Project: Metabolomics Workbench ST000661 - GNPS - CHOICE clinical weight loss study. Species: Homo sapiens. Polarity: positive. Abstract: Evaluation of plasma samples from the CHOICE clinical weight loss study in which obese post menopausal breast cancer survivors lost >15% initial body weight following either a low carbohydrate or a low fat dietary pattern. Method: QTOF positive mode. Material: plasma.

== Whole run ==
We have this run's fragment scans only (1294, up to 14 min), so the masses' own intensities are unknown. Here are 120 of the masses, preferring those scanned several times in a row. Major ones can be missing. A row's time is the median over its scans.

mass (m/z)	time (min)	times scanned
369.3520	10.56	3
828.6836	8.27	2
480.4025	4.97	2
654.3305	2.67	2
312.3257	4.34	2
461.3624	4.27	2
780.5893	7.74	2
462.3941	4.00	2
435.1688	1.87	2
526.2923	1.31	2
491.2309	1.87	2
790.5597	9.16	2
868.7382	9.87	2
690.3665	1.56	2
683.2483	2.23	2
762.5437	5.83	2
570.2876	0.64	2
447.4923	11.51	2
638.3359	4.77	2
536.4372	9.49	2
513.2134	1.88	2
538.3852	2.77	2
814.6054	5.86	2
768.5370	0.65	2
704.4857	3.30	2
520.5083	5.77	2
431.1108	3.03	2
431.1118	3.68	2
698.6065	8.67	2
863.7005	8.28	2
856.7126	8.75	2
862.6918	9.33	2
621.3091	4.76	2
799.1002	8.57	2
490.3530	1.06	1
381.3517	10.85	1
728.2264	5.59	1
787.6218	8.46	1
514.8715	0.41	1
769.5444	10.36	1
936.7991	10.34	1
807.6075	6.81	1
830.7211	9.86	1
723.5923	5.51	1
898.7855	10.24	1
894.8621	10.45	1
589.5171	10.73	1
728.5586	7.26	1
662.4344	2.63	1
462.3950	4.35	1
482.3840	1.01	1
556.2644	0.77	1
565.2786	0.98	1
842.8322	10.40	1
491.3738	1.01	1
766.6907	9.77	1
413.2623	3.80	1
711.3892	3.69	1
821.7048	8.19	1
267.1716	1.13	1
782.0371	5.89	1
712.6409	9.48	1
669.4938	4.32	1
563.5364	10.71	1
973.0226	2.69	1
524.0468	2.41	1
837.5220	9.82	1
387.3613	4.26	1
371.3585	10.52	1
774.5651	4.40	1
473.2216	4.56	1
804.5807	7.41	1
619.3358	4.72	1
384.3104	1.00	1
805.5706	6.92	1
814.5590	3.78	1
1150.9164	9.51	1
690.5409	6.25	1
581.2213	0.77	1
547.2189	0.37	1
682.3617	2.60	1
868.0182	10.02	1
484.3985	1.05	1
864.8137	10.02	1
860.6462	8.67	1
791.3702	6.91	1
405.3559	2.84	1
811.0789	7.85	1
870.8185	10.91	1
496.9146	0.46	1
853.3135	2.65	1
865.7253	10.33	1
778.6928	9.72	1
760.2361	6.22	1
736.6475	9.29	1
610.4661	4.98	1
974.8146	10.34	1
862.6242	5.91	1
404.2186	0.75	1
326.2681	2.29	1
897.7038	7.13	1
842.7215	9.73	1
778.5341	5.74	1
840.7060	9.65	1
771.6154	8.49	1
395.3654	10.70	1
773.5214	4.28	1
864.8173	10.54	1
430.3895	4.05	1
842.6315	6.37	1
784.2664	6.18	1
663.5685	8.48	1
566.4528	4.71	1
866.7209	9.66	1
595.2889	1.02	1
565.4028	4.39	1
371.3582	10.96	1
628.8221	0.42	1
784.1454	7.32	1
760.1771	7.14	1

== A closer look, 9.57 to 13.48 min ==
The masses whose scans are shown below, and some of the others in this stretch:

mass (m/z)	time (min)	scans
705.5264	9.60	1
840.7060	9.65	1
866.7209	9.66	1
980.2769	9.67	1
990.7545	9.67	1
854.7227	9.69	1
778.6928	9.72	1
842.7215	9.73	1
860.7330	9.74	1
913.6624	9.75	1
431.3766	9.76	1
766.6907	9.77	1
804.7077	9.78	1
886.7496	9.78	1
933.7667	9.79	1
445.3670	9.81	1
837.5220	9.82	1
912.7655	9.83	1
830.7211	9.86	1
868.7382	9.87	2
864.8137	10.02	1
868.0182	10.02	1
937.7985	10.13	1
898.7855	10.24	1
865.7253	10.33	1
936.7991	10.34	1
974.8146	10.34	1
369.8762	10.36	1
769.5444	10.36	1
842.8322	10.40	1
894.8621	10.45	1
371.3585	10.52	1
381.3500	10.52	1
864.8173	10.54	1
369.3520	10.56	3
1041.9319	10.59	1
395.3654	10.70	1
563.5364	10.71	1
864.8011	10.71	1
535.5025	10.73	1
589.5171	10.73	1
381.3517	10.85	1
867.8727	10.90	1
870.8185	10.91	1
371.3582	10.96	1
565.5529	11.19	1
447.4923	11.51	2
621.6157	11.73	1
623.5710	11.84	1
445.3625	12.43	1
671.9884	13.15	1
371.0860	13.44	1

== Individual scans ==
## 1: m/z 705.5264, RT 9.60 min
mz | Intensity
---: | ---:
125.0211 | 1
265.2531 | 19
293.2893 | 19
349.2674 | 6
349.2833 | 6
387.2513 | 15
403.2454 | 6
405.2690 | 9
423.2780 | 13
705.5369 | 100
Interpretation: Best ion formula, uncertain: C42H73O8+. A better scan would help confirm this.

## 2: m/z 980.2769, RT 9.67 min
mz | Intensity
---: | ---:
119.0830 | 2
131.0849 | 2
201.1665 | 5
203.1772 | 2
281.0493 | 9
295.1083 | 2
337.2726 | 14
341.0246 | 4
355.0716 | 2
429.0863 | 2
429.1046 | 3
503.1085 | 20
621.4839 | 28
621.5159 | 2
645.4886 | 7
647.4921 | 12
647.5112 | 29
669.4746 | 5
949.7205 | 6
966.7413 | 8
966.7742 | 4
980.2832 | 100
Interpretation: Reads as siloxane background ion. A better scan would help confirm this.

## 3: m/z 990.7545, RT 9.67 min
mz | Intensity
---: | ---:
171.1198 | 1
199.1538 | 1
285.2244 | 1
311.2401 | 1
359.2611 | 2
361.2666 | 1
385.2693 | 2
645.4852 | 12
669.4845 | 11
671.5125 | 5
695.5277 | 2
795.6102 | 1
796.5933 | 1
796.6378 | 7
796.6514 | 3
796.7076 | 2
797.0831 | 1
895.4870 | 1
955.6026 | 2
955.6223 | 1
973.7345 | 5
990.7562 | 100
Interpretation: Best ion formula, uncertain: C65H100NO6+. A better scan would help confirm this.

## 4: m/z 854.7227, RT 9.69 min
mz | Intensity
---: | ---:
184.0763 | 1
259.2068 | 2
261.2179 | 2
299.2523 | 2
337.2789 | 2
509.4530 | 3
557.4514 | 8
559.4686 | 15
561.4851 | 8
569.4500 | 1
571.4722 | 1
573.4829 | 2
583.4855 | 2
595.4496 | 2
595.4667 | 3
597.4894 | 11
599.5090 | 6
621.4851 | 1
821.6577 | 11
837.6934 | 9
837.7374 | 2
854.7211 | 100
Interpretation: Best ion formula, uncertain: C54H96NO6+. A better scan would help confirm this.

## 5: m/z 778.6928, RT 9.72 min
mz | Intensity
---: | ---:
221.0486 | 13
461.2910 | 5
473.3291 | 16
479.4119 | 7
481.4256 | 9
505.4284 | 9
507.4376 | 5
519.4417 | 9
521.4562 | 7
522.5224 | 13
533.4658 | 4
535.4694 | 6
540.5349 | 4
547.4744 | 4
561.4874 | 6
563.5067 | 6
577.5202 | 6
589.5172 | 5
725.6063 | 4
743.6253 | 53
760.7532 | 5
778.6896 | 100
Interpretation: Ion formula C48H92NO6+; adduct and structure open.

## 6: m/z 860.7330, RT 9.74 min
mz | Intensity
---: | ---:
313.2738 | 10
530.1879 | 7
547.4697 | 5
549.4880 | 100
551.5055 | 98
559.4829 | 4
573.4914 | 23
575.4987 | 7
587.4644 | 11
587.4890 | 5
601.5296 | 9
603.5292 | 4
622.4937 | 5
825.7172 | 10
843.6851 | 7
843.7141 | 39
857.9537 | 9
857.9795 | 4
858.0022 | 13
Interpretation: Best ion formula, uncertain: C53H98NO7+.
Annotated peaks: 313.2738 C19H37O3+; 549.4880 C35H65O4+; 551.5055 C35H67O4+; 573.4914 C37H65O4+; 587.4890 C34H67O7+

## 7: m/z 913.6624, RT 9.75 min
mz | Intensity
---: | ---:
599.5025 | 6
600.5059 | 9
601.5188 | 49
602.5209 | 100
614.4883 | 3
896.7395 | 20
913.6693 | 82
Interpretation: Best ion formula, uncertain: C57H94KO6+.
Annotated peaks: 599.5025 C39H67O4+; 601.5188 C39H69O4+; 602.5209 C41H71K+•; 913.6693 precursor

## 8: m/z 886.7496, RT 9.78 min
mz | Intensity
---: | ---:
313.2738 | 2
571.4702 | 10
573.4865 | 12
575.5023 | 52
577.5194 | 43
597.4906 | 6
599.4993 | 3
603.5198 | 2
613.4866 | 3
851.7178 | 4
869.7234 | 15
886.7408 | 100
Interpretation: Losses from the precursor: NH3 to 869.7234. No formula scored well. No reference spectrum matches. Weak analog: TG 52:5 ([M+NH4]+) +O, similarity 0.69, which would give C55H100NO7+.

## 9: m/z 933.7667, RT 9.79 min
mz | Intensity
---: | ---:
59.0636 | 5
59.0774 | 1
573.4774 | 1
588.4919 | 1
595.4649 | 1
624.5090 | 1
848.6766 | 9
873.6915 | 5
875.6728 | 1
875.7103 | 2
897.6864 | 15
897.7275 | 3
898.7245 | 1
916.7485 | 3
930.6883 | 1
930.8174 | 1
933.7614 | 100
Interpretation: Best ion formula, uncertain: C59H101N2O6+. This ion alone may not settle the call.

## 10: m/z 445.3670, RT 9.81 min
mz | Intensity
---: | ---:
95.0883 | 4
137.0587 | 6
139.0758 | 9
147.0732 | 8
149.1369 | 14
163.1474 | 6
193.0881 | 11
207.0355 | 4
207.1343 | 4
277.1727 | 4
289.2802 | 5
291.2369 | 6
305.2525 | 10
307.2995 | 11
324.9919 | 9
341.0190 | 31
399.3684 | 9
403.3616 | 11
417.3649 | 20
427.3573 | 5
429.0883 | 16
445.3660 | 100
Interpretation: Best ion formula, uncertain: C29H49O3+.

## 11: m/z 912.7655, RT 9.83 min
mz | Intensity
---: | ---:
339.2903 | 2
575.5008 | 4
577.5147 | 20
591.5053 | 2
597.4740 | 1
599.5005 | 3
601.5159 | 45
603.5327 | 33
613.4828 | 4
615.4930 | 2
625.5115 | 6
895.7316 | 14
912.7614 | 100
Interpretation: Best ion formula, uncertain: C57H102NO7+. A better scan would help confirm this.

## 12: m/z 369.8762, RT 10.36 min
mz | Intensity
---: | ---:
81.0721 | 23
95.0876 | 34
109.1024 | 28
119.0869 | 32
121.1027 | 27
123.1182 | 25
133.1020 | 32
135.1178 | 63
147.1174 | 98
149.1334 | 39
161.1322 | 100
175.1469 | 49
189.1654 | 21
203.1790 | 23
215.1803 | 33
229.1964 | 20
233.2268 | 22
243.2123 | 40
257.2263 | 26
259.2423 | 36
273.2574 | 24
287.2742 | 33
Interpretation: By mass alone: 161.1322 C12H17+, 149.1334 C11H17+, 147.1174 C11H15+, 135.1178 C10H15+, 133.1020 C10H13+. No formula scored well. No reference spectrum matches.

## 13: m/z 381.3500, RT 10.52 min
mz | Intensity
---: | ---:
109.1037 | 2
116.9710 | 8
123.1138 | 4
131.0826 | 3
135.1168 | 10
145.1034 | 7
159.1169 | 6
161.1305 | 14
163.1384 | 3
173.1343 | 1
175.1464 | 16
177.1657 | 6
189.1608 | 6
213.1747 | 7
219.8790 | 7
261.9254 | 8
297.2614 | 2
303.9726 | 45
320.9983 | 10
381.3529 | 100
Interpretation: By mass alone: 159.1169 C12H15+, 135.1168 C10H15+. No formula scored well. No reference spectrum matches.

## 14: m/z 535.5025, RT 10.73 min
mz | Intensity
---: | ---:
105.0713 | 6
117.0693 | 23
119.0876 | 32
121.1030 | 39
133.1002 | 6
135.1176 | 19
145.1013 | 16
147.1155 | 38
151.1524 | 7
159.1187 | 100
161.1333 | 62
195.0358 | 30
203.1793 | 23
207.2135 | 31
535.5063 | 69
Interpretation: By mass alone: 161.1333 C12H17+, 145.1013 C11H13+, 135.1176 C10H15+, 117.0693 C9H9+. No formula scored well. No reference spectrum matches.

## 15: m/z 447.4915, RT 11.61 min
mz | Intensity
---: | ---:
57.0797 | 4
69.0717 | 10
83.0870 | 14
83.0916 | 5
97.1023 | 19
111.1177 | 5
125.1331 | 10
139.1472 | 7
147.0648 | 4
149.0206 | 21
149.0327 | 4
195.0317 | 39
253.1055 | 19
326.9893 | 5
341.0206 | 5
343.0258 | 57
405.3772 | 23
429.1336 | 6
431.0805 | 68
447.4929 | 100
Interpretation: By mass alone: 125.1331 C9H17+, 111.1177 C8H15+. No formula scored well. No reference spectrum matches.

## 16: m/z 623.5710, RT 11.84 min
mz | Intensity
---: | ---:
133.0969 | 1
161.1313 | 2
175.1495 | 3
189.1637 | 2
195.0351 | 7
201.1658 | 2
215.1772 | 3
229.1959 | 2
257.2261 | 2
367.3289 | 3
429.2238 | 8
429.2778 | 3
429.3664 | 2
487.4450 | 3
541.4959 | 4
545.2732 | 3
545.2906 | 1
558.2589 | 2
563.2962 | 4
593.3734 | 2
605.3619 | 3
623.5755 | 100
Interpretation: By mass alone: 133.0969 C5H13N2O2+. No formula scored well. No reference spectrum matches.

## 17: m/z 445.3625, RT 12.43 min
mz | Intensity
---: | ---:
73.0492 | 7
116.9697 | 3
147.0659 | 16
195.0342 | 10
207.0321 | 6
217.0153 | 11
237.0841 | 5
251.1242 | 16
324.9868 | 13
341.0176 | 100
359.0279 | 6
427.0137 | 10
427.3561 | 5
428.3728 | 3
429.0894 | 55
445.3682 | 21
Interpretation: Reads as siloxane background ion.

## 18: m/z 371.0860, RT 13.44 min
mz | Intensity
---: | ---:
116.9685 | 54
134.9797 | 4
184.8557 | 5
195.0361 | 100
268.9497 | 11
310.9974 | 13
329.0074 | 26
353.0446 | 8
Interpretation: No formula scored well. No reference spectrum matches.

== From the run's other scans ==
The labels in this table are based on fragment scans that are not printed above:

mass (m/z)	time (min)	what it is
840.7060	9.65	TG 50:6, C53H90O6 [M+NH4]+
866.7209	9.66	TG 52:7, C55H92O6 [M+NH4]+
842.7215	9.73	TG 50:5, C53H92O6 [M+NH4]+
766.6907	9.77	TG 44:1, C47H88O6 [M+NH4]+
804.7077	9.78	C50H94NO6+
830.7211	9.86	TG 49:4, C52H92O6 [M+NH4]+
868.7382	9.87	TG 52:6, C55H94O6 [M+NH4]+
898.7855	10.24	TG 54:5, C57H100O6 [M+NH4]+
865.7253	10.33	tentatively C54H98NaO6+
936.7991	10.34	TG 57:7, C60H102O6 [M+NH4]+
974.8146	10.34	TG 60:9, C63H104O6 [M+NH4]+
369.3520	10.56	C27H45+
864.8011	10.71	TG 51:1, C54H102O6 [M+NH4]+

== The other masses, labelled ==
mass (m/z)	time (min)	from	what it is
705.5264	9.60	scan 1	tentatively C42H73O8+
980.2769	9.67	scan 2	probably a siloxane background ion
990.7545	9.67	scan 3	tentatively C65H100NO6+
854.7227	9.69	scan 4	tentatively C54H96NO6+
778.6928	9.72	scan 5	probably C48H92NO6+
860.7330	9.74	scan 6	tentatively C53H98NO7+
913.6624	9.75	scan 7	tentatively C57H94KO6+
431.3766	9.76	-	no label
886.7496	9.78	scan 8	no label
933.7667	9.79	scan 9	tentatively C59H101N2O6+
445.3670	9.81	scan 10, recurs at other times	tentatively C29H49O3+ (perhaps background, or a peak's tail)
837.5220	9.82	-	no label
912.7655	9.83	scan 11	tentatively C57H102NO7+
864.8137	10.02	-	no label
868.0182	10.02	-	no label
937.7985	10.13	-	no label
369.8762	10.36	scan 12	no label
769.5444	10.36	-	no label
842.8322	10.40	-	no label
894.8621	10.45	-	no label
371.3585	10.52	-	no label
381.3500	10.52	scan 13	no label
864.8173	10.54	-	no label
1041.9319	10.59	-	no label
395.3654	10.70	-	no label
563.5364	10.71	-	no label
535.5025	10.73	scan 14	no label
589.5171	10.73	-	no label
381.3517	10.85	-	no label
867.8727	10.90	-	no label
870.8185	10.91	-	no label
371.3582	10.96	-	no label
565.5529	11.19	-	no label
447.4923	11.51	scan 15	no label
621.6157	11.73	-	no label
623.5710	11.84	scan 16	no label
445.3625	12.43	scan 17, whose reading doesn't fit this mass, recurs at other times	no label (perhaps background, or a peak's tail)
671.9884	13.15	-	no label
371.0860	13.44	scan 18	no label